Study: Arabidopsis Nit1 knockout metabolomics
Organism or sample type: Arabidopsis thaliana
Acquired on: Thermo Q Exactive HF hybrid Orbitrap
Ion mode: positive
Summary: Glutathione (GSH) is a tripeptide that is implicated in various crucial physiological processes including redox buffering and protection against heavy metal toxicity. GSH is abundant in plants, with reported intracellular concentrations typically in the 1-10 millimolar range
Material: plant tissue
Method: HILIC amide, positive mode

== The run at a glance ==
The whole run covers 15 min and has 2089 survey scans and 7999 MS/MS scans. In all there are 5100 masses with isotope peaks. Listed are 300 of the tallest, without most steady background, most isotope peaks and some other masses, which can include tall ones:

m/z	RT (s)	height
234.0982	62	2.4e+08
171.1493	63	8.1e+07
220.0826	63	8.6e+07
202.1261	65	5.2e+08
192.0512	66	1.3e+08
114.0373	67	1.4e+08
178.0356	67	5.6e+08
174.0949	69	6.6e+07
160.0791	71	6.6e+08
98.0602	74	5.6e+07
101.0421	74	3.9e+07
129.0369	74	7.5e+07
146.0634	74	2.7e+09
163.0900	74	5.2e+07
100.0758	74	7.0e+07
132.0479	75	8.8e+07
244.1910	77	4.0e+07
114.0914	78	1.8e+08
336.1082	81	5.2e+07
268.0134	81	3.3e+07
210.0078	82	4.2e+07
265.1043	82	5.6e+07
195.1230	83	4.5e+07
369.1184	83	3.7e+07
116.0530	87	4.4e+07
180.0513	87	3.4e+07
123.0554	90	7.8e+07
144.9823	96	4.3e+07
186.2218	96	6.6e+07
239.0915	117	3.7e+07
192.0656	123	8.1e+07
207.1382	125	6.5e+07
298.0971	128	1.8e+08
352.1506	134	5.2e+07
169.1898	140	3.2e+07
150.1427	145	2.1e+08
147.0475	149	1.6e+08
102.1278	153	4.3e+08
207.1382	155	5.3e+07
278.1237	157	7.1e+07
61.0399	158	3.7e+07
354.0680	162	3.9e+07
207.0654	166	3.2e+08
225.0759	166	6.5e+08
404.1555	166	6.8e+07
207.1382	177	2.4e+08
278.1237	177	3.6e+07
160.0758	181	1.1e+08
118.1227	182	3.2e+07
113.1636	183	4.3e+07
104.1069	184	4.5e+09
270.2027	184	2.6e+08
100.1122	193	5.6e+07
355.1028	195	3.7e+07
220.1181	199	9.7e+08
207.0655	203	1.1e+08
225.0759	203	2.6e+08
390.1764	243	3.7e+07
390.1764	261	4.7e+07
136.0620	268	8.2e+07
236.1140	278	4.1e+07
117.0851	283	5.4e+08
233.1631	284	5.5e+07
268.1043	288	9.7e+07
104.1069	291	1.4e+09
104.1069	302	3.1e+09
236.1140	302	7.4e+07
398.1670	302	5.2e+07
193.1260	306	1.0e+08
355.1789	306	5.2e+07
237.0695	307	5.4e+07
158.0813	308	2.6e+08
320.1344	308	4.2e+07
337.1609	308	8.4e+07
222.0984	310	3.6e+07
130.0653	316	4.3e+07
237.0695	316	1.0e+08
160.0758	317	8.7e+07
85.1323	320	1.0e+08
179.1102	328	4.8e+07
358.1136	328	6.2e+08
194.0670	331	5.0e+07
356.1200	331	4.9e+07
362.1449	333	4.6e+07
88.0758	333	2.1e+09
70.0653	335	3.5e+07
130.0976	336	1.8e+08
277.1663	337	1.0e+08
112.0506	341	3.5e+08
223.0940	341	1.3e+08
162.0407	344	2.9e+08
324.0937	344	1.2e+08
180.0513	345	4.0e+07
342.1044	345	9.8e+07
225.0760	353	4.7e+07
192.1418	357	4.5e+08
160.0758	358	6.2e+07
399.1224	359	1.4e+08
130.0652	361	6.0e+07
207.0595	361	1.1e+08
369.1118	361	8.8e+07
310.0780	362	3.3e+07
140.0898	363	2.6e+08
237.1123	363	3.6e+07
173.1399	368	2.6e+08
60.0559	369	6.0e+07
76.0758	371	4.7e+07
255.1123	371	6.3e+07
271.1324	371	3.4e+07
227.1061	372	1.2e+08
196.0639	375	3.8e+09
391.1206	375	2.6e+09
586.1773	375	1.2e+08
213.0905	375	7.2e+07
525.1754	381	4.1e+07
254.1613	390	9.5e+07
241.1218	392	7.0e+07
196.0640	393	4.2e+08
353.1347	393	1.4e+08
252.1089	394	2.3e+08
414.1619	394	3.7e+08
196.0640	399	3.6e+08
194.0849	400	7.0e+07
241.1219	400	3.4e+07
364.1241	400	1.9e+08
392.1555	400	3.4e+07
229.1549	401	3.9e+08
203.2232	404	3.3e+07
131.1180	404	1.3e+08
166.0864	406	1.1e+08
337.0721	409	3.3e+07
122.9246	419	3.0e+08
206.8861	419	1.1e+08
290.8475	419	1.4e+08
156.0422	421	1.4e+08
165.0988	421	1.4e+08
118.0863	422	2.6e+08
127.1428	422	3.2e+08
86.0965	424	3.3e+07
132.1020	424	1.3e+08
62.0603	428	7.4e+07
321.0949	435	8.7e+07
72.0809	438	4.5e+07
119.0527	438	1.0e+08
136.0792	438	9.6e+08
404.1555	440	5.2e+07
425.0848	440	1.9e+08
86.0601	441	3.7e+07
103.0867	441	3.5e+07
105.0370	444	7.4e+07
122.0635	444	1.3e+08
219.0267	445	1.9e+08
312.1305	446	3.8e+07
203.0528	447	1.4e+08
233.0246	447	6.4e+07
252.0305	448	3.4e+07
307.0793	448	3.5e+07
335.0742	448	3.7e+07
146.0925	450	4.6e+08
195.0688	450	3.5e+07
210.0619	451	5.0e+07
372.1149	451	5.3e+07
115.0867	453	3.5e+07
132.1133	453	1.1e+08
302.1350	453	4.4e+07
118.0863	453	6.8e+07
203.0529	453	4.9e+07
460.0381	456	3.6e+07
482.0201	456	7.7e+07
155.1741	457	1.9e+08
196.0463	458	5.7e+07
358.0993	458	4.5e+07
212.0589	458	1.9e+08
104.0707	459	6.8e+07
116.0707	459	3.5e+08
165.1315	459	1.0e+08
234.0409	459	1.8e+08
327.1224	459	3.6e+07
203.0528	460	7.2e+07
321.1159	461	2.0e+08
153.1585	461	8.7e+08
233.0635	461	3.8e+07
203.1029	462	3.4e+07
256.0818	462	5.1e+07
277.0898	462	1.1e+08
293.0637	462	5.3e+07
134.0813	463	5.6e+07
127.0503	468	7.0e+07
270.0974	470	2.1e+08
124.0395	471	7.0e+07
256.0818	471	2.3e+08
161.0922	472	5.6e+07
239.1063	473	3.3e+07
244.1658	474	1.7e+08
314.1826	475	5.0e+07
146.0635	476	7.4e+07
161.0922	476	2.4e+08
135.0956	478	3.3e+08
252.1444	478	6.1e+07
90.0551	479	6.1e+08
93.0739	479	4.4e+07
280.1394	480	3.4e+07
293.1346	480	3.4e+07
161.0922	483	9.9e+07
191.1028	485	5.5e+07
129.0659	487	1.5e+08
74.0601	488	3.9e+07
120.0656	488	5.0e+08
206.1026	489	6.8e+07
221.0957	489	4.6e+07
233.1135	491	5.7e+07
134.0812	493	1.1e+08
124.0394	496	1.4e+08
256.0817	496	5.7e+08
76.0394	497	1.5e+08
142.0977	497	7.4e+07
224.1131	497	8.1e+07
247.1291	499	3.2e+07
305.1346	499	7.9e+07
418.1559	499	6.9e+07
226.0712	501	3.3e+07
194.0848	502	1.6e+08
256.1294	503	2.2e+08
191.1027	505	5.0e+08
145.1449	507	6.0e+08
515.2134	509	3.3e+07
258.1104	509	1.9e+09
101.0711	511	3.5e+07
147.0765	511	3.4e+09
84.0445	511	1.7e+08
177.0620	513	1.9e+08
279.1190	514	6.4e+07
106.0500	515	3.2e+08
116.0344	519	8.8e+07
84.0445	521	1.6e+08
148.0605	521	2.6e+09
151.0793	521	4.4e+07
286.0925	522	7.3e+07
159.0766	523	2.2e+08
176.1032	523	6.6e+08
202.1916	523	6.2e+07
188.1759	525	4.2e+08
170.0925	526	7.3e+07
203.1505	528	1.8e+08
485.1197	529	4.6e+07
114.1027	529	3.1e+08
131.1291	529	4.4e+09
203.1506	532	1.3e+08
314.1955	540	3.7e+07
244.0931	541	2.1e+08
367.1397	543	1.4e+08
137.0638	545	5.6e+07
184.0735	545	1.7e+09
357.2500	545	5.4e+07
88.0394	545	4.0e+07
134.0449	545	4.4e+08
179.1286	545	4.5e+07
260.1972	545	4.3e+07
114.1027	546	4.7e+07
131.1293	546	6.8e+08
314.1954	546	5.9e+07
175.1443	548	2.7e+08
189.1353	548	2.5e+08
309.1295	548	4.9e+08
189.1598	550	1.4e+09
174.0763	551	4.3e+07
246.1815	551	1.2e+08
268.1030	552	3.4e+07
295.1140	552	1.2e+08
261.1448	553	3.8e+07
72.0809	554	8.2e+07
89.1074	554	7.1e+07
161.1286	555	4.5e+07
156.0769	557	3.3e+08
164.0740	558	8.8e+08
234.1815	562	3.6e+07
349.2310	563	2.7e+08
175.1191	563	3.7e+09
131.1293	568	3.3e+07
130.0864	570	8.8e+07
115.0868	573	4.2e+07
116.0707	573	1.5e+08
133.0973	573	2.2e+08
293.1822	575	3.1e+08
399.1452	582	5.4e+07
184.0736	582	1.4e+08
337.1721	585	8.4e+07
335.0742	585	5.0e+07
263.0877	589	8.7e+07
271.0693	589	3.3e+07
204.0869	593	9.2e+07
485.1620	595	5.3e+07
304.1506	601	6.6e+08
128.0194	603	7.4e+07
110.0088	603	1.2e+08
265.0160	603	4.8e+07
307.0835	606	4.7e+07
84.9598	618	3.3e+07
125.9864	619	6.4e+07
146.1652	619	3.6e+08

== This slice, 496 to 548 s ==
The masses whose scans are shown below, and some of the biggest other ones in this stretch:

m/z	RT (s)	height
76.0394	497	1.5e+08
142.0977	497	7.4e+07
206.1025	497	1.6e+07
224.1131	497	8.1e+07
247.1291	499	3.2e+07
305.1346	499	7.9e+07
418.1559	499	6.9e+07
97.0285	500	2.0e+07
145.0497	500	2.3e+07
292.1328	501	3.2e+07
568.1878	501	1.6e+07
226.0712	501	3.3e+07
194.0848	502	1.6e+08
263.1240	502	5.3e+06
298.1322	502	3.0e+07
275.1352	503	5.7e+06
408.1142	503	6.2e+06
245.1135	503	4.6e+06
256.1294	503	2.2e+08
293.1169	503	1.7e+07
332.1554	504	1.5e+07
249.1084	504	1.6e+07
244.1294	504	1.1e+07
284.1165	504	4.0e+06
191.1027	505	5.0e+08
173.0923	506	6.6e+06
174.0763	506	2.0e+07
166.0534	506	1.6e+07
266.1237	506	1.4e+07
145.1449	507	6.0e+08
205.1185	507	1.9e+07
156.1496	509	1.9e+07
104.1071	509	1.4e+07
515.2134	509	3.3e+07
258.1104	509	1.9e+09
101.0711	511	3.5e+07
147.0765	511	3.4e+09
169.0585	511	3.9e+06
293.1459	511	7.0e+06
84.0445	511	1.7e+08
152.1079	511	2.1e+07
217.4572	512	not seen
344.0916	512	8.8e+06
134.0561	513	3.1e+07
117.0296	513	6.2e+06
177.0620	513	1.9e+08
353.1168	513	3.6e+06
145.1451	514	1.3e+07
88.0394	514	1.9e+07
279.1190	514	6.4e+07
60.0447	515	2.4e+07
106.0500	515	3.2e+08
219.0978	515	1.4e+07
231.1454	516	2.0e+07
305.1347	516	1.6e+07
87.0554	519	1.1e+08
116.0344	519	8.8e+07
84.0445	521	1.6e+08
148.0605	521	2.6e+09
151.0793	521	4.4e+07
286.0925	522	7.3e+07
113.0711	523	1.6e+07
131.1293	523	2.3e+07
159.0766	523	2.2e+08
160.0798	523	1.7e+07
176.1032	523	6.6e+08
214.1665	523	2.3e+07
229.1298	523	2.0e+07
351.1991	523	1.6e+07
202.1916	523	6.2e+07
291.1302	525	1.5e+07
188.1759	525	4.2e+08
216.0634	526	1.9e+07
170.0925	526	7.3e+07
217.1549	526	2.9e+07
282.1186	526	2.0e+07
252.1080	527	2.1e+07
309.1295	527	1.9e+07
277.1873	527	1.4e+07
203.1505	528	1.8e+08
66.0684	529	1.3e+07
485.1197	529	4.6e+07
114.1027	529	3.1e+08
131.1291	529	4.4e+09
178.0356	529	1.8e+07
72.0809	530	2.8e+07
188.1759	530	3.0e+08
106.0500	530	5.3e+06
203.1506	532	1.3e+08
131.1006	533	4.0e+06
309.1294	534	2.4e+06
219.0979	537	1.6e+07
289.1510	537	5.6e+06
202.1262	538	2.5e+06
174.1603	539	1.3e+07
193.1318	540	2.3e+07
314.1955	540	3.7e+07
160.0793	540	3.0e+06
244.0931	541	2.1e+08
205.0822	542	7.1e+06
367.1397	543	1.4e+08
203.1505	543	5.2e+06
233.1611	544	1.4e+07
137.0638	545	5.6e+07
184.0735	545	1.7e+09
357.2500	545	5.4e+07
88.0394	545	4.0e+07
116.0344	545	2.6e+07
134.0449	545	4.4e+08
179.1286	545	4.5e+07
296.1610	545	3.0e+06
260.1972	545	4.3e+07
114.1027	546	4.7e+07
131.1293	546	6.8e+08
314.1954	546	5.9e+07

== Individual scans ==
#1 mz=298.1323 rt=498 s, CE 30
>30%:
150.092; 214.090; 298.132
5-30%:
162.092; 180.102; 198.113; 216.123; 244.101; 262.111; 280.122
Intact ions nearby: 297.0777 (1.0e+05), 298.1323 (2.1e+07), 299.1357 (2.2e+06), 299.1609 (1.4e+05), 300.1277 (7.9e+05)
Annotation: C11H24NO6S+; most likely C11H23NO6S as [M+H]+. No structure assigned. Likely class: Organooxygen compounds.
Peak formulas, by exact mass: 298.132: C11H24NO6S+ (precursor); 280.122: C11H22NO5S+ (loss of H2O); 262.111: C11H20NO4S+ (loss of 2 H2O); 244.101: C11H18NO3S+ (loss of 3 H2O); 216.123: C10H18NO4+; 214.090: C10H16NO2S+; 198.113: C10H16NO3+; 180.102: C10H14NO2+; 162.092: C10H12NO+; 150.092: C9H12NO+

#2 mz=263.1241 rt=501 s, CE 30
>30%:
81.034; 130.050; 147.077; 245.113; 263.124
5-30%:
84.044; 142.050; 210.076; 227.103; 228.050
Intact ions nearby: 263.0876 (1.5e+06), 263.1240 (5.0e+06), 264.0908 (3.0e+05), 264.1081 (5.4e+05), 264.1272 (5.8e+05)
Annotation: C10H19N2O6+; most likely C10H18N2O6 as [M+H]+. No structure assigned.
Peak formulas, by exact mass: 263.124: C10H19N2O6+ (precursor); 245.113: C10H17N2O5+ (loss of H2O); 227.103: C10H15N2O4+ (loss of 2 H2O); 210.076: C10H12NO4+ (loss of 2 H2O + NH3); 147.077: C5H11N2O3+ (loss of C5H8O3); 142.050: C6H8NO3+ (loss of C4H11NO3); 130.050: C5H8NO3+ (loss of C5H11NO3); 84.044: C4H6NO+ (loss of C6H13NO5); 81.034: C5H5O+ (loss of C5H14N2O5)

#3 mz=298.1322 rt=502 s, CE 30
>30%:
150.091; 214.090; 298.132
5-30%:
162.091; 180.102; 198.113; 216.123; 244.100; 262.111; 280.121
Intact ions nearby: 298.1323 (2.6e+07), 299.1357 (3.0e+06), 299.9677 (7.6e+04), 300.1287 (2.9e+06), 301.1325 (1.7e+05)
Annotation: C11H24NO6S+; most likely C11H23NO6S as [M+H]+. No structure assigned.
Peak formulas, by exact mass: 298.132: C11H24NO6S+ (precursor); 280.121: C11H22NO5S+ (loss of H2O); 262.111: C11H20NO4S+ (loss of 2 H2O); 244.100: C11H18NO3S+ (loss of 3 H2O); 216.123: C10H18NO4+; 214.090: C10H16NO2S+; 198.113: C10H16NO3+; 180.102: C10H14NO2+; 162.091: C10H12NO+; 150.091: C9H12NO+

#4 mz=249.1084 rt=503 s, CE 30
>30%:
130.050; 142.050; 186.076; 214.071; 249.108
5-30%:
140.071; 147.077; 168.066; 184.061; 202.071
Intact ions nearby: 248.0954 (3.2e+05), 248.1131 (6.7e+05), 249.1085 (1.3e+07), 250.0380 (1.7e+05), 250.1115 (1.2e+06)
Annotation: C9H17N2O6+; most likely C9H16N2O6 as [M+H]+. No structure assigned. Likely class: Carboxylic acids and derivatives.
Peak formulas, by exact mass: 249.108: C9H17N2O6+ (precursor); 214.071: C9H12NO5+ (loss of H2O + NH3); 202.071: C8H12NO5+ (loss of CH5NO); 186.076: C8H12NO4+ (loss of CH5NO2); 184.061: C8H10NO4+; 168.066: C8H10NO3+; 147.077: C5H11N2O3+ (loss of C4H6O3); 142.050: C6H8NO3+ (loss of C3H9NO3); 140.071: C7H10NO2+ (loss of C2H7NO4); 130.050: C5H8NO3+ (loss of C4H9NO3)

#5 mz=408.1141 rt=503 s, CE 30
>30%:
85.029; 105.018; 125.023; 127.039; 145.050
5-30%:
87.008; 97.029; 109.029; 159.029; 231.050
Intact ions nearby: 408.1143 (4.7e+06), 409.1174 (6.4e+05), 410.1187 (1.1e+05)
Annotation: Ion formula C15H22NO12+; adduct and structure open.
Peak formulas, by exact mass: 231.050: C9H11O7+ (loss of C6H11NO5); 159.029: C6H7O5+; 145.050: C6H9O4+; 127.039: C6H7O3+; 125.023: C6H5O3+; 109.029: C6H5O2+; 105.018: C3H5O4+; 97.029: C5H5O2+; 87.008: C3H3O3+; 85.029: C4H5O2+

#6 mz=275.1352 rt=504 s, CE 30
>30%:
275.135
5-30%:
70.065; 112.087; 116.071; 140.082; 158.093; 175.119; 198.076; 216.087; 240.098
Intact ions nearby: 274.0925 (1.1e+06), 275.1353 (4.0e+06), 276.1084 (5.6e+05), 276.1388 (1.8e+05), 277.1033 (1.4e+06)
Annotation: Level 3: C10H18N4O5 | [M+H]+ | 5-carbamimidamido-2-(3-carboxypropanoylamino)pentanoic acid or isomer | N=C(N)NCCCC(NC(=O)CCC(=O)O)C(=O)O.
Peak formulas, by exact mass: 275.135: C10H19N4O5+ (precursor); 240.098: C10H14N3O4+ (loss of H2O + NH3); 216.087: C9H14NO5+ (loss of CH5N3); 198.076: C9H12NO4+ (loss of CH7N3O); 175.119: C6H15N4O2+ (loss of C4H4O3); 158.093: C6H12N3O2+ (loss of C4H7NO3); 140.082: C6H10N3O+ (loss of C4H9NO4); 116.071: C5H10NO2+ (loss of C5H9N3O3); 112.087: C5H10N3+ (loss of C5H9NO5); 70.065: C4H8N+

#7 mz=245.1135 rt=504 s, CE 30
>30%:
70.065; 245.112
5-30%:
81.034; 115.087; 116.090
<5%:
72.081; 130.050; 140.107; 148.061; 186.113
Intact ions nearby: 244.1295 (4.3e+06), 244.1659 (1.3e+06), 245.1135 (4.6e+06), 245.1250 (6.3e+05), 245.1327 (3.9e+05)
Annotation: Appears at about the same time as scan 2, whose fragments include this mass, so it may be a piece formed before the scan. From this scan alone: Ion formula C10H17N2O5+; adduct and structure open.
Peak formulas, by exact mass: 245.112: C10H17N2O5+ (precursor); 115.087: C5H11N2O+ (loss of C5H6O4); 81.034: C5H5O+ (loss of C5H12N2O4); 70.065: C4H8N+ (loss of C6H9NO5)

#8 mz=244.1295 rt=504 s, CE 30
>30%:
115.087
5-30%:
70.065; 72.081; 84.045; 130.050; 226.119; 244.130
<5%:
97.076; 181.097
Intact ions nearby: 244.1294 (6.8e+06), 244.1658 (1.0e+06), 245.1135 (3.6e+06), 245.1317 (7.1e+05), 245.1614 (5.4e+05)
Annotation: C10H18N3O4+; most likely C10H17N3O4 as [M+H]+. No structure assigned.
Peak formulas, by exact mass: 244.130: C10H18N3O4+ (precursor); 226.119: C10H16N3O3+ (loss of H2O); 130.050: C5H8NO3+ (loss of C5H10N2O); 115.087: C5H11N2O+ (loss of C5H7NO3); 84.045: C4H6NO+ (loss of C6H12N2O3); 72.081: C4H10N+ (loss of C6H8N2O4); 70.065: C4H8N+ (loss of C6H10N2O4)
Possible structures (probability): NC(CCC(=O)NC1CCCNC1=O)C(=O)O as [M+H]+ (in silico), p=0.14; Prolyl-Gamma-glutamate, NC(CCC(=O)NC(=O)C1CCCN1)C(=O)O as [M+H]+, p=0.08; N5-((S)-4-Amino-1-carboxybutyl)-glutamine, NCCCC(NC(=O)CCC(N)C(=O)O)C(=O)O as [M+H-H2O]+, p=0.03; other, p=0.75

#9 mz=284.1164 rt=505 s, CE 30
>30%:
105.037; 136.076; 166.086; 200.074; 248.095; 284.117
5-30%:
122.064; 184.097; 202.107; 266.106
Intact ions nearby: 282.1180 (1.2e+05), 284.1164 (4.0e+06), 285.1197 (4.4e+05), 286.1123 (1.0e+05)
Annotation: C10H22NO6S+; most likely C10H21NO6S as [M+H]+. No structure assigned.
Peak formulas, by exact mass: 284.117: C10H22NO6S+ (precursor); 266.106: C10H20NO5S+ (loss of H2O); 248.095: C10H18NO4S+ (loss of 2 H2O); 202.107: C9H16NO4+; 200.074: C9H14NO2S+; 184.097: C9H14NO3+; 166.086: C9H12NO2+; 136.076: C8H10NO+; 122.064: C4H12NOS+ (loss of C6H10O5); 105.037: C4H9OS+ (loss of C6H13NO5)

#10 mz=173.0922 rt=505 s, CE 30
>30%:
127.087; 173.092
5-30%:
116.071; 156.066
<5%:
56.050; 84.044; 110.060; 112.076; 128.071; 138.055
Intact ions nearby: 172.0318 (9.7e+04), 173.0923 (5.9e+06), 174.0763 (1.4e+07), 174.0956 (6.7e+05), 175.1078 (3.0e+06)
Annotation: Ion formula C7H13N2O3+; adduct and structure open.
Peak formulas, by exact mass: 173.092: C7H13N2O3+ (precursor); 156.066: C7H10NO3+ (loss of NH3); 128.071: C6H10NO2+ (loss of CH3NO); 127.087: C6H11N2O+ (loss of CH2O2); 116.071: C5H10NO2+ (loss of C2H3NO); 112.076: C6H10NO+ (loss of CH3NO2); 110.060: C6H8NO+ (loss of CH5NO2); 84.044: C4H6NO+ (loss of C3H7NO2)
Possible structures for C7H12N2O3 [M+H]+ (probability): NC(CCC1=NCCO1)C(=O)O (in silico), p=0.09; 1-(2-aminoethyl)-5-oxopyrrolidine-2-carboxylic acid, NCCN1C(=O)CCC1C(=O)O, p=0.06; other, p=0.85

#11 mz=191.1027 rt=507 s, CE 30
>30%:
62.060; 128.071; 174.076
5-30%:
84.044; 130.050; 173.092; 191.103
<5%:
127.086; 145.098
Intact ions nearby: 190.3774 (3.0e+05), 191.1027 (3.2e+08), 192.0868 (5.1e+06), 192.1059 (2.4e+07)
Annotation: Tentatively n5-(2-hydroxyethyl)-l-glutamine, NC(CCC(=O)NCCO)C(=O)O (C7H14N2O4, [M+H]+). Likely class: Carboxylic acids and derivatives.
Peak formulas, by exact mass: 191.103: C7H15N2O4+ (precursor); 174.076: C7H12NO4+ (loss of NH3); 173.092: C7H13N2O3+ (loss of H2O); 130.050: C5H8NO3+ (loss of C2H7NO); 128.071: C6H10NO2+ (loss of CH5NO2); 84.044: C4H6NO+ (loss of C3H9NO3); 62.060: C2H8NO+ (loss of C5H7NO3)
Possible structures for C7H14N2O4 [M+H]+ (probability): n5-(2-hydroxyethyl)-l-glutamine, NC(CCC(=O)NCCO)C(=O)O, p=0.65; 2-amino-5-(2-aminoethoxy)-5-oxopentanoic acid, NCCOC(=O)CCC(N)C(=O)O, p=0.12; other, p=0.23

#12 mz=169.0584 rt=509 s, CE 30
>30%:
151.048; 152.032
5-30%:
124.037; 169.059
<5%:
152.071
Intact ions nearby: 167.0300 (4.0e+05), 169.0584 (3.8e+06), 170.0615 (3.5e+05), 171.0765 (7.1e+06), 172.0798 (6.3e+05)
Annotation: [M+Na]+ of C5H10N2O3: Glutamine, NC(=O)CCC(N)C(=O)O.
Peak formulas, by exact mass: 169.059: C5H10N2NaO3+ (precursor); 152.032: C5H7NNaO3+ (loss of NH3); 151.048: C5H8N2NaO2+ (loss of H2O); 124.037: C4H7NNaO2+ (loss of CH3NO)
Possible structures for C5H10N2O3 [M+Na]+ (probability): Glutamine, NC(=O)CCC(N)C(=O)O, p=0.94; other, p=0.06

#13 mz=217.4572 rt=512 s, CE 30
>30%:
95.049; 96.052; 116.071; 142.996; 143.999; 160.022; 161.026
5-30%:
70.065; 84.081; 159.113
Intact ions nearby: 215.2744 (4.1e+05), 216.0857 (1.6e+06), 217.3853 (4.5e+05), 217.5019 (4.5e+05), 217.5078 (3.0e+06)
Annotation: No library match. Formula: undetermined.

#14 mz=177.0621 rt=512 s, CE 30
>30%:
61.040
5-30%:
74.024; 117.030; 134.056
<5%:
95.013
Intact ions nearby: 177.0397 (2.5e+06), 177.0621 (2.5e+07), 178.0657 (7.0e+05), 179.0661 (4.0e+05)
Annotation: Ion formula C4H9N4O4+; adduct and structure open. Likely class: Carboxylic acids and derivatives.
Peak formulas, by exact mass: 134.056: C3H8N3O3+ (loss of HNCO); 117.030: C3H5N2O3+ (loss of CH4N2O); 74.024: C2H4NO2+ (loss of C2H5N3O2)

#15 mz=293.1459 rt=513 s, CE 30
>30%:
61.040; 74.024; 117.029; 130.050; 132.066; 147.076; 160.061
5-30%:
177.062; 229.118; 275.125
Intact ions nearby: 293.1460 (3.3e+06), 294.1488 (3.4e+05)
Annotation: Elutes with scan 12, and the two masses fit one molecule, C5H10N2O3, as [M+Na]+ there and [2M+H]+ here. That would make the ion C10H21N4O6+.
Peak formulas, by exact mass: 177.062: C4H9N4O4+ (loss of C6H12O2); 160.061: C6H10NO4+ (loss of C4H11N3O2); 147.076: C5H11N2O3+ (loss of C5H10N2O3); 132.066: C5H10NO3+ (loss of C5H11N3O3); 130.050: C5H8NO3+ (loss of C5H13N3O3); 117.029: C3H5N2O3+ (loss of C7H16N2O3); 74.024: C2H4NO2+

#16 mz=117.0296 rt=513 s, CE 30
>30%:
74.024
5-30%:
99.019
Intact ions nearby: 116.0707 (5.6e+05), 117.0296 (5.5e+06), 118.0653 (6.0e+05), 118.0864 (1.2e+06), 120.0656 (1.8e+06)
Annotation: Comes out with scan 14, which has this ion among its fragments, so it may be a piece formed before the scan. From this scan alone: Ion formula C3H5N2O3+; adduct and structure open. May be an in-source fragment.
Peak formulas, by exact mass: 99.019: C3H3N2O2+ (loss of H2O); 74.024: C2H4NO2+ (loss of HNCO)

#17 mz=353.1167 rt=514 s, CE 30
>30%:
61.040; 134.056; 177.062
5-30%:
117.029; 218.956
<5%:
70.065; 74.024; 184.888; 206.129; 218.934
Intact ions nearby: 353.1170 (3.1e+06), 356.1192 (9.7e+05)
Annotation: Ion formula C8H17N8O8+; adduct and structure open.
Peak formulas, by exact mass: 177.062: C4H9N4O4+ (loss of C4H8N4O4); 134.056: C3H8N3O3+; 117.029: C3H5N2O3+

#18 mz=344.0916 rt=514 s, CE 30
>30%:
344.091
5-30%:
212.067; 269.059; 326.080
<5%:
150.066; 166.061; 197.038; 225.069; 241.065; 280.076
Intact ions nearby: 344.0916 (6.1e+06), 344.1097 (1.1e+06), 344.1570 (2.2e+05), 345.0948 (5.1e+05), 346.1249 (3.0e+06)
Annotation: Ion formula probably C13H18N3O6S+.
Peak formulas, by exact mass: 344.091: C13H18N3O6S+ (precursor); 326.080: C13H16N3O5S+ (loss of H2O); 280.076: C12H14N3O3S+ (loss of CH2O2 + H2O); 269.059: C11H13N2O4S+ (loss of C2H5NO2); 241.065: C10H13N2O3S+ (loss of C3H5NO3); 225.069: C10H13N2O2S+ (loss of C3H5NO4); 212.067: C8H10N3O4+ (loss of C5H8O2S); 197.038: C8H9N2O2S+ (loss of C5H9NO4); 166.061: C7H8N3O2+ (loss of C6H10O4S); 150.066: C7H8N3O+ (loss of C6H10O5S)

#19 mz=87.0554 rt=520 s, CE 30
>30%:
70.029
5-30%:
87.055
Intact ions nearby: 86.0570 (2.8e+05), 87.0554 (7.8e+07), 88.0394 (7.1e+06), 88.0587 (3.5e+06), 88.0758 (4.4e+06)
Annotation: C3H7N2O+; most likely C3H6N2O as [M+H]+. No structure assigned. A better scan would help confirm this.
Peak formulas, by exact mass: 87.055: C3H7N2O+ (precursor); 70.029: C3H4NO+ (loss of NH3)
Possible structures for C3H6N2O [M+H]+ (probability): 2-Imidazolidinone, O=C1NCCN1, p=0.31; other, p=0.69

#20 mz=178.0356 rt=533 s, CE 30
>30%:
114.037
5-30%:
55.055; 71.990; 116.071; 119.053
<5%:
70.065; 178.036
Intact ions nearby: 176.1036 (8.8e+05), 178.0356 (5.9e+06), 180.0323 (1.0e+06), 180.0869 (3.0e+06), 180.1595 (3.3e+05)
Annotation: sulforaphane, C6H11NOS2, [M+H]+, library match (level 2). SMILES CS(=O)CCCCN=C=S.
Peak formulas, by exact mass: 178.036: C6H12NOS2+ (precursor); 119.053: C5H11OS+ (loss of CHNS); 114.037: C5H8NS+ (loss of CH4OS); 71.990: C2H2NS+ (loss of C4H10OS); 55.055: C4H7+ (loss of C2H5NOS2)

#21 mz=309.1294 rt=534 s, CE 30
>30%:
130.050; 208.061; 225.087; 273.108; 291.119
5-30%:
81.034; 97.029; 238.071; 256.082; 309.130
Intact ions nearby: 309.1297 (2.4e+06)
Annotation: C11H21N2O8+; most likely C11H20N2O8 as [M+H]+. No structure assigned.
Peak formulas, by exact mass: 309.130: C11H21N2O8+ (precursor); 291.119: C11H19N2O7+ (loss of H2O); 273.108: C11H17N2O6+ (loss of 2 H2O); 256.082: C11H14NO6+ (loss of 2 H2O + NH3); 238.071: C11H12NO5+; 225.087: C10H13N2O4+; 208.061: C10H10NO4+; 130.050: C5H8NO3+ (loss of C6H13NO5); 97.029: C5H5O2+; 81.034: C5H5O+
Possible structures for C11H20N2O8 [M+H]+ (probability): NC(=O)CCC(NCC(=O)C(O)C(O)C(O)CO)C(=O)O, p=0.45; NC(=O)CCC(NC(C=O)C(O)C(O)C(O)CO)C(=O)O (in silico), p=0.03; other, p=0.52

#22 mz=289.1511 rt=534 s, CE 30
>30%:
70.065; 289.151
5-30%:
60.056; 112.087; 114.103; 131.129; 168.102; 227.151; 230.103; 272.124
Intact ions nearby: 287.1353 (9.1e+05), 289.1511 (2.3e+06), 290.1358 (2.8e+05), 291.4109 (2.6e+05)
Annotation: C11H21N4O5+; most likely C11H20N4O5 as [M+H]+. No structure assigned.
Peak formulas, by exact mass: 289.151: C11H21N4O5+ (precursor); 272.124: C11H18N3O5+ (loss of NH3); 230.103: C10H16NO5+ (loss of CH5N3); 227.151: C10H19N4O2+ (loss of CH2O3); 168.102: C9H14NO2+ (loss of C2H7N3O3); 131.129: C5H15N4+ (loss of C6H6O5); 114.103: C5H12N3+ (loss of C6H9NO5); 112.087: C5H10N3+ (loss of C6H11NO5); 70.065: C4H8N+

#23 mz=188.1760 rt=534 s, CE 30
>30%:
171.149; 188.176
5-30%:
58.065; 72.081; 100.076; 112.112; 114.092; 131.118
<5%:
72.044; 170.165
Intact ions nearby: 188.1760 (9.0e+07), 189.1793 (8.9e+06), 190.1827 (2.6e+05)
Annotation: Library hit: N8-Acetylspermidine; C9H21N3O; [M+H]+; CC(O)=NCCCCNCCCN. A positional isomer or stereoisomer could give the same spectrum.
Peak formulas, by exact mass: 188.176: C9H22N3O+ (precursor); 171.149: C9H19N2O+ (loss of NH3); 170.165: C9H20N3+ (loss of H2O); 131.118: C6H15N2O+ (loss of C3H7N); 114.092: C6H12NO+ (loss of C3H10N2); 112.112: C7H14N+ (loss of C2H8N2O); 100.076: C5H10NO+ (loss of C4H12N2); 72.081: C4H10N+ (loss of C5H12N2O); 72.044: C3H6NO+ (loss of C6H16N2); 58.065: C3H8N+ (loss of C6H14N2O)

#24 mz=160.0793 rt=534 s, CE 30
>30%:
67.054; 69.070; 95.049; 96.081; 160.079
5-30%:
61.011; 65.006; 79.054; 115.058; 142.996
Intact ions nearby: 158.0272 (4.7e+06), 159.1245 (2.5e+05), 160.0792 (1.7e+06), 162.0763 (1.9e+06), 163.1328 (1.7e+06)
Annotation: Ion formula C7H14NOS+; adduct and structure open.
Peak formulas, by exact mass: 160.079: C7H14NOS+ (precursor); 115.058: C6H11S+ (loss of CH3NO); 96.081: C6H10N+ (loss of CH4OS); 95.049: C6H7O+; 79.054: C6H7+; 69.070: C5H9+ (loss of C2H5NOS); 67.054: C5H7+ (loss of C2H7NOS); 65.006: CH5OS+ (loss of C6H9N); 61.011: C2H5S+ (loss of C5H9NO)

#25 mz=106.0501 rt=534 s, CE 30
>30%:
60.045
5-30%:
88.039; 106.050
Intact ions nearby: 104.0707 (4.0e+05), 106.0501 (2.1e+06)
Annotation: [M+H]+ of C3H7NO3: SERINE, NC(CO)C(=O)O.
Peak formulas, by exact mass: 106.050: C3H8NO3+ (precursor); 88.039: C3H6NO2+ (loss of H2O); 60.045: C2H6NO+ (loss of CH2O2)
Possible structures for C3H7NO3 [M+H]+ (probability): SERINE, NC(CO)C(=O)O, p=0.92; other, p=0.08

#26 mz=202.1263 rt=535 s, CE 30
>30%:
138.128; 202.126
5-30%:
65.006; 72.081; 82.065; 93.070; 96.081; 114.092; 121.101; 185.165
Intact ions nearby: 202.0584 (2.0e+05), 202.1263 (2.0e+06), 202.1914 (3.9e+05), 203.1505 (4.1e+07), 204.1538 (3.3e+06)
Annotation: [M+H]+ of C10H19NOS. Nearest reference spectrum 9-methanesulfinylnonanenitrile, CS(=O)CCCCCCCCC#N; the fit is partial, so an isomer is as likely.
Peak formulas, by exact mass: 202.126: C10H20NOS+ (precursor); 138.128: C9H16N+ (loss of CH4OS); 121.101: C9H13+; 96.081: C6H10N+ (loss of C4H10OS); 93.070: C7H9+; 82.065: C5H8N+ (loss of C5H12OS)

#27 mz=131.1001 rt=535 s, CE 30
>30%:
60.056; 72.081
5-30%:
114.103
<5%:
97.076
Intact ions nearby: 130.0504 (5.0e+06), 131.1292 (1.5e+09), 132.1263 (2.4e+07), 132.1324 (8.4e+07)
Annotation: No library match. Formula: undetermined. The spectrum may be mixed.

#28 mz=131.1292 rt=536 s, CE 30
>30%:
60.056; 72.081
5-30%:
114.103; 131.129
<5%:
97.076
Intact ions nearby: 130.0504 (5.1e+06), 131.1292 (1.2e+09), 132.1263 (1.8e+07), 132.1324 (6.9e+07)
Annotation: Ion formula C5H15N4+; adduct and structure open. May be an in-source fragment.
Peak formulas, by exact mass: 131.129: C5H15N4+ (precursor); 114.103: C5H12N3+ (loss of NH3); 72.081: C4H10N+ (loss of CH5N3)

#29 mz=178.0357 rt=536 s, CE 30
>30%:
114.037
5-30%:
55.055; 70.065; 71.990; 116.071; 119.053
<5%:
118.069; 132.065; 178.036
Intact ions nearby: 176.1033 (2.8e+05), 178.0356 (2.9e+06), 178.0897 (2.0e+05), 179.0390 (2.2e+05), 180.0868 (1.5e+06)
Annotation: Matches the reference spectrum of sulforaphane. Formula C6H11NOS2, ion [M+H]+, structure CS(=O)CCCCN=C=S.
Peak formulas, by exact mass: 178.036: C6H12NOS2+ (precursor); 119.053: C5H11OS+ (loss of CHNS); 118.069: C5H12NS+ (loss of COS); 114.037: C5H8NS+ (loss of CH4OS); 71.990: C2H2NS+ (loss of C4H10OS); 55.055: C4H7+ (loss of C2H5NOS2)

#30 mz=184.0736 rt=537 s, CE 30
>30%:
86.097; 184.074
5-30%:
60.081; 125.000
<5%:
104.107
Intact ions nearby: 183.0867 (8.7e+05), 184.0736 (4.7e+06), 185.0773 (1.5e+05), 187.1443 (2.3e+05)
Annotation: Ion formula C5H15NO4P+; adduct and structure open.
Peak formulas, by exact mass: 184.074: C5H15NO4P+ (precursor); 125.000: C2H6O4P+ (loss of C3H9N); 86.097: C5H12N+ (loss of H3PO4); 60.081: C3H10N+ (loss of C2H5O4P)

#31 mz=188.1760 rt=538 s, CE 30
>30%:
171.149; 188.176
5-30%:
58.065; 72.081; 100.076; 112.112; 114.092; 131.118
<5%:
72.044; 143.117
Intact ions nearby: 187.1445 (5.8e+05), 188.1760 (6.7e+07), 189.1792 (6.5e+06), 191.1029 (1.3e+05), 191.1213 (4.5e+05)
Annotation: Putatively N8-Acetylspermidine (C9H21N3O, [M+H]+): CC(O)=NCCCCNCCCN Stereochemistry is not determined.
Peak formulas, by exact mass: 188.176: C9H22N3O+ (precursor); 171.149: C9H19N2O+ (loss of NH3); 143.117: C7H15N2O+ (loss of C2H7N); 131.118: C6H15N2O+ (loss of C3H7N); 114.092: C6H12NO+ (loss of C3H10N2); 112.112: C7H14N+ (loss of C2H8N2O); 100.076: C5H10NO+ (loss of C4H12N2); 72.081: C4H10N+ (loss of C5H12N2O); 72.044: C3H6NO+ (loss of C6H16N2); 58.065: C3H8N+ (loss of C6H14N2O)

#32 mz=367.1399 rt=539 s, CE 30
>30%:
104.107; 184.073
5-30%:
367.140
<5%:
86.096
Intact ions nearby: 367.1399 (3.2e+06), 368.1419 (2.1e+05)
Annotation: Ion formula C10H29N2O8P2+; adduct and structure open. This ion alone may not settle the call.
Peak formulas, by exact mass: 367.140: C10H29N2O8P2+ (precursor); 184.073: C5H15NO4P+ (loss of C5H14NO4P); 104.107: C5H14NO+; 86.096: C5H12N+

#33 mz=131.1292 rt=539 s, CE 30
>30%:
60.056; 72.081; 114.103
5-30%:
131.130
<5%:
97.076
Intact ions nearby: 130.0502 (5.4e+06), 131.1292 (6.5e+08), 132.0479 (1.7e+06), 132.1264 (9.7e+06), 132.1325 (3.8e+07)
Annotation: Ion formula C5H15N4+; adduct and structure open. May be an in-source fragment.
Peak formulas, by exact mass: 131.130: C5H15N4+ (precursor); 114.103: C5H12N3+ (loss of NH3); 72.081: C4H10N+ (loss of CH5N3)

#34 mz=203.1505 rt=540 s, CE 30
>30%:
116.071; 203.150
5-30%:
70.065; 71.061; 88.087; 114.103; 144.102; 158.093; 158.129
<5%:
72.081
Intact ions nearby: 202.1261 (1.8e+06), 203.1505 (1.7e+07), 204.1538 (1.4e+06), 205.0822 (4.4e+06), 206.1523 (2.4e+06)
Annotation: Ion formula C8H19N4O2+; adduct and structure open. May be an in-source fragment.
Peak formulas, by exact mass: 203.150: C8H19N4O2+ (precursor); 158.129: C7H16N3O+ (loss of CH3NO); 158.093: C6H12N3O2+ (loss of C2H7N); 144.102: C7H14NO2+ (loss of CH5N3); 116.071: C5H10NO2+ (loss of C3H9N3); 114.103: C5H12N3+ (loss of C3H7NO2); 88.087: C3H10N3+ (loss of C5H9NO2); 72.081: C4H10N+ (loss of C4H9N3O2); 71.061: C3H7N2+ (loss of C5H12N2O2); 70.065: C4H8N+ (loss of C4H11N3O2)

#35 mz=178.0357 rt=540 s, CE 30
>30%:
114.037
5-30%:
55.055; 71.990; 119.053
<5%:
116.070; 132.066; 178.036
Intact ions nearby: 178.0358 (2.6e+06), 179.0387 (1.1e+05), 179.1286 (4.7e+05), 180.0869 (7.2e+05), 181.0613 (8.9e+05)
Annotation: [M+H]+ of sulforaphane (C6H11NOS2); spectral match. CS(=O)CCCCN=C=S Isomers are not excluded.
Peak formulas, by exact mass: 178.036: C6H12NOS2+ (precursor); 119.053: C5H11OS+ (loss of CHNS); 114.037: C5H8NS+ (loss of CH4OS); 71.990: C2H2NS+ (loss of C4H10OS); 55.055: C4H7+ (loss of C2H5NOS2)

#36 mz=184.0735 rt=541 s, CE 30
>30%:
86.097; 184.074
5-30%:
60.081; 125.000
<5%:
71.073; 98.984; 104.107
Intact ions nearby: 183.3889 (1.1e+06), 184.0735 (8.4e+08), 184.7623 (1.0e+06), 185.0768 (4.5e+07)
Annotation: Ion formula C5H15NO4P+; adduct and structure open.
Peak formulas, by exact mass: 184.074: C5H15NO4P+ (precursor); 125.000: C2H6O4P+ (loss of C3H9N); 86.097: C5H12N+ (loss of H3PO4); 60.081: C3H10N+ (loss of C2H5O4P)

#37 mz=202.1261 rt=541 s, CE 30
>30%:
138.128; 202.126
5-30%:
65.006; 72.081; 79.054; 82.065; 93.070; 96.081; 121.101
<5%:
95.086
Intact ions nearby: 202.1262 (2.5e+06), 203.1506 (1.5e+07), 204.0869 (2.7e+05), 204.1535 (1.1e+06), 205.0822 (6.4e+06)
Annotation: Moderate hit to 9-methanesulfinylnonanenitrile, CS(=O)CCCCCCCCC#N; C10H19NOS as [M+H]+. The formula is firmer than the structure.
Peak formulas, by exact mass: 202.126: C10H20NOS+ (precursor); 138.128: C9H16N+ (loss of CH4OS); 121.101: C9H13+; 96.081: C6H10N+ (loss of C4H10OS); 95.086: C7H11+ (loss of C3H9NOS); 93.070: C7H9+; 82.065: C5H8N+ (loss of C5H12OS); 79.054: C6H7+

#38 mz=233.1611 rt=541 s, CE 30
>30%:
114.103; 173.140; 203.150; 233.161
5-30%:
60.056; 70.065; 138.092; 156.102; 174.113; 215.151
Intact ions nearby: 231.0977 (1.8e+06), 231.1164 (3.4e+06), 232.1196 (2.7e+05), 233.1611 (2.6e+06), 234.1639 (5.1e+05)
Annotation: C9H21N4O3+; most likely C9H20N4O3 as [M+H]+. No structure assigned.
Peak formulas, by exact mass: 233.161: C9H21N4O3+ (precursor); 215.151: C9H19N4O2+ (loss of H2O); 203.150: C8H19N4O2+ (loss of CH2O); 174.113: C8H16NO3+ (loss of CH5N3); 173.140: C7H17N4O+ (loss of C2H4O2); 156.102: C8H14NO2+ (loss of CH7N3O); 138.092: C8H12NO+; 114.103: C5H12N3+ (loss of C4H9NO3); 70.065: C4H8N+ (loss of C5H13N3O3)
Possible structures for C9H20N4O3 [M+H]+ (probability): N=C(N)NCCCCNC(=O)CC(O)CO (in silico), p=0.21; other, p=0.79

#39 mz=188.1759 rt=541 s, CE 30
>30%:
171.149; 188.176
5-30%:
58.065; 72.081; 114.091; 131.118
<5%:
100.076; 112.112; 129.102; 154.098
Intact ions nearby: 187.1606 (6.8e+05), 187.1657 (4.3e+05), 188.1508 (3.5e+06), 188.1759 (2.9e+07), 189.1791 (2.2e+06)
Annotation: [M+H]+ of N8-Acetylspermidine (C9H21N3O); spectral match. CC(O)=NCCCCNCCCN A positional isomer or stereoisomer could give the same spectrum.
Peak formulas, by exact mass: 188.176: C9H22N3O+ (precursor); 171.149: C9H19N2O+ (loss of NH3); 131.118: C6H15N2O+ (loss of C3H7N); 114.091: C6H12NO+ (loss of C3H10N2); 112.112: C7H14N+ (loss of C2H8N2O); 100.076: C5H10NO+ (loss of C4H12N2); 72.081: C4H10N+ (loss of C5H12N2O); 58.065: C3H8N+ (loss of C6H14N2O)

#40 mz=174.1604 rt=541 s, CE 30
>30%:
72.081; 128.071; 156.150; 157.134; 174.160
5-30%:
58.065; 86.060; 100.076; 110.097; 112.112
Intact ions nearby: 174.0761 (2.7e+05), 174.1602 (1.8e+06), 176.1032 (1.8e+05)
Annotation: C8H20N3O+; most likely C8H19N3O as [M+H]+. No structure assigned.
Peak formulas, by exact mass: 174.160: C8H20N3O+ (precursor); 157.134: C8H17N2O+ (loss of NH3); 156.150: C8H18N3+ (loss of H2O); 112.112: C7H14N+ (loss of CH6N2O); 110.097: C7H12N+; 100.076: C5H10NO+ (loss of C3H10N2); 86.060: C4H8NO+ (loss of C4H12N2); 72.081: C4H10N+ (loss of C4H10N2O); 58.065: C3H8N+ (loss of C5H12N2O)
Possible structures for C8H19N3O [M+H]+ (probability): N-[3-(4-aminobutylamino)propyl]formamide, NCCCCNCCCNC=O (in silico), p=0.09; NCCCCN(C=O)CCCN (in silico), p=0.06; NCCCNCCCCNC=O (in silico), p=0.03; other, p=0.82

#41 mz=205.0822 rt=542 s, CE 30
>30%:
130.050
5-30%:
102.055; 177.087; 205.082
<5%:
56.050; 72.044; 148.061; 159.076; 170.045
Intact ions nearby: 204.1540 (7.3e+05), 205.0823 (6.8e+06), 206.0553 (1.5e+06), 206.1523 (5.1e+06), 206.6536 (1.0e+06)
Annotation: C7H13N2O5+; most likely C7H12N2O5 as [M+H]+. No structure assigned.
Peak formulas, by exact mass: 205.082: C7H13N2O5+ (precursor); 177.087: C6H13N2O4+ (loss of CO); 159.076: C6H11N2O3+ (loss of CH2O2); 130.050: C5H8NO3+ (loss of C2H5NO2); 102.055: C4H8NO2+ (loss of C3H5NO3); 56.050: C3H6N+ (loss of C4H7NO5)
Possible structures for C7H12N2O5 [M+H]+ (probability): glycyl-glutamate, NCC(=O)NC(CCC(=O)O)C(=O)O, p=0.08; Glutamylglycine, NC(CCC(=O)NCC(=O)O)C(=O)O, p=0.05; other, p=0.87

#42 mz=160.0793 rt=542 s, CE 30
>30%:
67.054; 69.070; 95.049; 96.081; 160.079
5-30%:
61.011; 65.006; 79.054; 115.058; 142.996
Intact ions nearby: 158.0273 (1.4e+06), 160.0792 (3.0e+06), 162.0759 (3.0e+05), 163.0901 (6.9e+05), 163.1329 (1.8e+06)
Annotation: Ion formula C7H14NOS+; adduct and structure open.
Peak formulas, by exact mass: 160.079: C7H14NOS+ (precursor); 115.058: C6H11S+ (loss of CH3NO); 96.081: C6H10N+ (loss of CH4OS); 95.049: C6H7O+; 79.054: C6H7+; 69.070: C5H9+ (loss of C2H5NOS); 67.054: C5H7+ (loss of C2H7NOS); 65.006: CH5OS+ (loss of C6H9N); 61.011: C2H5S+ (loss of C5H9NO)

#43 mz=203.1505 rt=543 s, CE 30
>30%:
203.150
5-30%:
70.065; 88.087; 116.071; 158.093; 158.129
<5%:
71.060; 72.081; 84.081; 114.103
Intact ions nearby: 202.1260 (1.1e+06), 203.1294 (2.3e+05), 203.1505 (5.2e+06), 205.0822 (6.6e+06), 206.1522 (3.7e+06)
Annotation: Ion formula C8H19N4O2+; adduct and structure open. May be an in-source fragment.
Peak formulas, by exact mass: 203.150: C8H19N4O2+ (precursor); 158.129: C7H16N3O+ (loss of CH3NO); 158.093: C6H12N3O2+ (loss of C2H7N); 116.071: C5H10NO2+ (loss of C3H9N3); 114.103: C5H12N3+ (loss of C3H7NO2); 88.087: C3H10N3+ (loss of C5H9NO2); 84.081: C5H10N+ (loss of C3H9N3O2); 72.081: C4H10N+ (loss of C4H9N3O2); 71.060: C3H7N2+ (loss of C5H12N2O2); 70.065: C4H8N+ (loss of C4H11N3O2)

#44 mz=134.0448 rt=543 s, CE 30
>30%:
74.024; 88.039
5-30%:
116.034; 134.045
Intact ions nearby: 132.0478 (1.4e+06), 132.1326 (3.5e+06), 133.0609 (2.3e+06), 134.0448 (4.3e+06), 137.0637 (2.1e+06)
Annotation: [M+H]+ of C4H7NO4: Aspartic acid, NC(CC(=O)O)C(=O)O. Likely class: Carboxylic acids and derivatives.
Peak formulas, by exact mass: 134.045: C4H8NO4+ (precursor); 116.034: C4H6NO3+ (loss of H2O); 88.039: C3H6NO2+ (loss of CH2O2); 74.024: C2H4NO2+ (loss of C2H4O2)
Possible structures for C4H7NO4 [M+H]+ (probability): Aspartic acid, NC(CC(=O)O)C(=O)O, p=0.97; other, p=0.03

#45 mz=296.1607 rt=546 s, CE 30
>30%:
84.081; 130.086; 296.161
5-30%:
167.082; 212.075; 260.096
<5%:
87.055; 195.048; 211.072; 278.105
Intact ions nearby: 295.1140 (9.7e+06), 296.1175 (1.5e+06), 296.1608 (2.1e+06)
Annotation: Ion formula probably C14H22N3O4+.
Peak formulas, by exact mass: 296.161: C14H22N3O4+ (precursor); 167.082: C8H11N2O2+ (loss of C6H11NO2); 130.086: C6H12NO2+ (loss of C8H10N2O2); 84.081: C5H10N+

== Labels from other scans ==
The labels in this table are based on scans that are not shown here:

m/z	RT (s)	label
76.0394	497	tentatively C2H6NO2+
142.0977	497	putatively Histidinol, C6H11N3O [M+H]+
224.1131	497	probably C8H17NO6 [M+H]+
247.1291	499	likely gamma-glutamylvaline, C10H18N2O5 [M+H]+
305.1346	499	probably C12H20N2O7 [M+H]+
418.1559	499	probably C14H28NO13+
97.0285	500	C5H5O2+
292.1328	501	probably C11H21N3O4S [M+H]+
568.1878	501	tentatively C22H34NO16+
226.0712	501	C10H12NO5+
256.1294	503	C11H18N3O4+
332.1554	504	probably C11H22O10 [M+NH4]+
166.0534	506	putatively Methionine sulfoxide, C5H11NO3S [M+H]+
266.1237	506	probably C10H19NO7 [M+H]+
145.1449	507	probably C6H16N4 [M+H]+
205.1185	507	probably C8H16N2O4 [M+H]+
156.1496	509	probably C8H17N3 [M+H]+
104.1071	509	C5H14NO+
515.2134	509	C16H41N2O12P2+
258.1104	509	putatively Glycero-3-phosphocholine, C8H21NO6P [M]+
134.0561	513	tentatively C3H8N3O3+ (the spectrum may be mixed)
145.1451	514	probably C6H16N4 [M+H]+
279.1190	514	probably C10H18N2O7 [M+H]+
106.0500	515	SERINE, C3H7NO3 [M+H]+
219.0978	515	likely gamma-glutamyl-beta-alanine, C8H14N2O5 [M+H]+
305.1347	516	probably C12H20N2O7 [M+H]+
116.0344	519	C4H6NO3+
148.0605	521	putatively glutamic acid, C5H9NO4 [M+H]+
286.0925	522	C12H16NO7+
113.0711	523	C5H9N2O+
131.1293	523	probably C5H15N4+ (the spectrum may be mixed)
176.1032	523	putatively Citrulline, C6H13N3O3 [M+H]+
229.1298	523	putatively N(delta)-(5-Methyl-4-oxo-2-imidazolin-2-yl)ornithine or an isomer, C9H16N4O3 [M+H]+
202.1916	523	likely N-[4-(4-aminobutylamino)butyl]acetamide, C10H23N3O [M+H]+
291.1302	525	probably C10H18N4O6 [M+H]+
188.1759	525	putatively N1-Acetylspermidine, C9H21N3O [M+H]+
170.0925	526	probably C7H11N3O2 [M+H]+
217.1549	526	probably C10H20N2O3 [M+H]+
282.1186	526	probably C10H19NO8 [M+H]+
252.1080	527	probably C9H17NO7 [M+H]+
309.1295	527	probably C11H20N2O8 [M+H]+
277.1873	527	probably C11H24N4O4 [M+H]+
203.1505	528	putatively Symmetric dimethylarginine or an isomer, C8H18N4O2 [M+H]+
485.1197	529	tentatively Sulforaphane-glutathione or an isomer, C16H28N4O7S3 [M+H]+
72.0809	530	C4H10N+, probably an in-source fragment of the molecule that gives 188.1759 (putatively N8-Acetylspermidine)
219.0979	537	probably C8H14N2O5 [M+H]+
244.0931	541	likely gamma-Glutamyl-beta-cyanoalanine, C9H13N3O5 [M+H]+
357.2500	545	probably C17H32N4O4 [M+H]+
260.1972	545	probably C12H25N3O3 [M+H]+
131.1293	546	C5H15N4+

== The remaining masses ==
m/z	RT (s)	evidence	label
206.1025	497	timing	probably [M+H-H2O]+ of the molecule that gives 224.1131 (C8H17NO6)
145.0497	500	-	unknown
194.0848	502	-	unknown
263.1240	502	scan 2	probably C10H18N2O6 [M+H]+
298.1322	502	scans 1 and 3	probably C11H23NO6S [M+H]+
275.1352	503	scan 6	tentatively 5-carbamimidamido-2-(3-carboxypropanoylamino)pentanoic acid or an isomer, C10H18N4O5 [M+H]+
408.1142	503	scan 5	C15H22NO12+
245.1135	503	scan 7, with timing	C10H17N2O5+, probably an in-source fragment of the molecule that gives 263.1240 (C10H18N2O6)
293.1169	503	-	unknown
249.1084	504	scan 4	probably C9H16N2O6 [M+H]+
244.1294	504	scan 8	probably C10H17N3O4 [M+H]+
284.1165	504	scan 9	probably C10H21NO6S [M+H]+
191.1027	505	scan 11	tentatively n5-(2-hydroxyethyl)-l-glutamine, C7H14N2O4 [M+H]+
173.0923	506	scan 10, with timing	probably [M+H-H2O]+ of the molecule that gives 191.1027 (tentatively n5-(2-hydroxyethyl)-l-glutamine)
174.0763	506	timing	probably [M+H-NH3]+ of the molecule that gives 191.1027 (tentatively n5-(2-hydroxyethyl)-l-glutamine)
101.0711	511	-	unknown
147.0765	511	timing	probably [M+H]+ of the molecule that gives 169.0585 (Glutamine)
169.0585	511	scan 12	Glutamine, C5H10N2O3 [M+Na]+
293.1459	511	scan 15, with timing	probably [2M+H]+ of the molecule that gives 169.0585 (Glutamine)
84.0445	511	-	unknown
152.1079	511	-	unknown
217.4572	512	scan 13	unknown
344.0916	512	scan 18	tentatively C13H18N3O6S+
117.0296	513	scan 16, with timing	C3H5N2O3+, probably an in-source fragment of the molecule that gives 177.0620 (C4H9N4O4+)
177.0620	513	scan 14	C4H9N4O4+
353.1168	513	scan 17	C8H17N8O8+
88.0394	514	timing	probably [M+H-H2O]+ of the molecule that gives 106.0500 (SERINE)
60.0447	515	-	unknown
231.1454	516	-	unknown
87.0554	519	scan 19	probably C3H6N2O [M+H]+
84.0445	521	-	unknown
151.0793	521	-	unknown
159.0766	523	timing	probably [M+H-NH3]+ of the molecule that gives 176.1032 (putatively Citrulline)
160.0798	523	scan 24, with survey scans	probably an isotope peak of 159.0766, and not the ion that its scan alone suggests
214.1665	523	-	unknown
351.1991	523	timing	probably [2M+H]+ of the molecule that gives 176.1032 (putatively Citrulline)
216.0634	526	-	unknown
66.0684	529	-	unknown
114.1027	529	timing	probably an in-source fragment of the molecule that gives 131.1291 (C5H15N4+)
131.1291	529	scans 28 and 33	C5H15N4+
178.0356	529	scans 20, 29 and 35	putatively sulforaphane, C6H11NOS2 [M+H]+
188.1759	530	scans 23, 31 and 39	putatively N8-Acetylspermidine, C9H21N3O [M+H]+
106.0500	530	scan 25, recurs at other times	SERINE, C3H7NO3 [M+H]+ (perhaps background, or a peak's tail)
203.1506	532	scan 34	C8H19N4O2+
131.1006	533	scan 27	unknown
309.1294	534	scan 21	probably C11H20N2O8 [M+H]+
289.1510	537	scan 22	probably C11H20N4O5 [M+H]+
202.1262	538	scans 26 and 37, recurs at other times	tentatively 9-methanesulfinylnonanenitrile or an isomer, C10H19NOS [M+H]+ (perhaps background, or a peak's tail)
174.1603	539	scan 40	probably C8H19N3O [M+H]+
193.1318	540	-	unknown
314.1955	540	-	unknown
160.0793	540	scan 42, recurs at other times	C7H14NOS+ (perhaps background, or a peak's tail)
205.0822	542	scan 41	probably C7H12N2O5 [M+H]+
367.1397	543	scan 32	probably C10H29N2O8P2+
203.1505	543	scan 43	C8H19N4O2+
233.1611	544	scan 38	probably C9H20N4O3 [M+H]+
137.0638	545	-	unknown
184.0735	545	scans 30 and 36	C5H15NO4P+
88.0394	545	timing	probably an in-source fragment of the molecule that gives 134.0449 (Aspartic acid)
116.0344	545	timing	probably [M+H-H2O]+ of the molecule that gives 134.0449 (Aspartic acid)
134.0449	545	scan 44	Aspartic acid, C4H7NO4 [M+H]+
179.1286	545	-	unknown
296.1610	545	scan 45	tentatively C14H22N3O4+
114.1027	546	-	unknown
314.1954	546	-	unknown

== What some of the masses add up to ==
- At 497 s, 2 masses probably come from one molecule, C8H17NO6: 224.1131 [M+H]+ and 206.1025 [M+H-H2O]+.
- At 502 s, 2 masses probably come from one molecule, C10H18N2O6: 263.1240 [M+H]+ and 245.1135 fragment.
- At 505 s, 3 masses probably come from one molecule, tentatively n5-(2-hydroxyethyl)-l-glutamine (C7H14N2O4): 191.1027 [M+H]+, 173.0923 [M+H-H2O]+ and 174.0763 [M+H-NH3]+.
- At 511 s, 3 masses probably come from one molecule, Glutamine (C5H10N2O3): 169.0585 [M+Na]+, 147.0765 [M+H]+ and 293.1459 [2M+H]+.
- At 515 s, 2 masses probably come from one molecule, SERINE (C3H7NO3): 106.0500 [M+H]+ and 88.0394 [M+H-H2O]+.
- At 523 s, 3 masses probably come from one molecule, putatively Citrulline (C6H13N3O3): 176.1032 [M+H]+, 351.1991 [2M+H]+ and 159.0766 [M+H-NH3]+.
- At 530 s, 2 masses probably come from one molecule, putatively N8-Acetylspermidine (C9H21N3O): 188.1759 [M+H]+ and 72.0809 fragment.
- At 545 s, 3 masses probably come from one molecule, Aspartic acid (C4H7NO4): 134.0449 [M+H]+, 116.0344 [M+H-H2O]+ and 88.0394 fragment.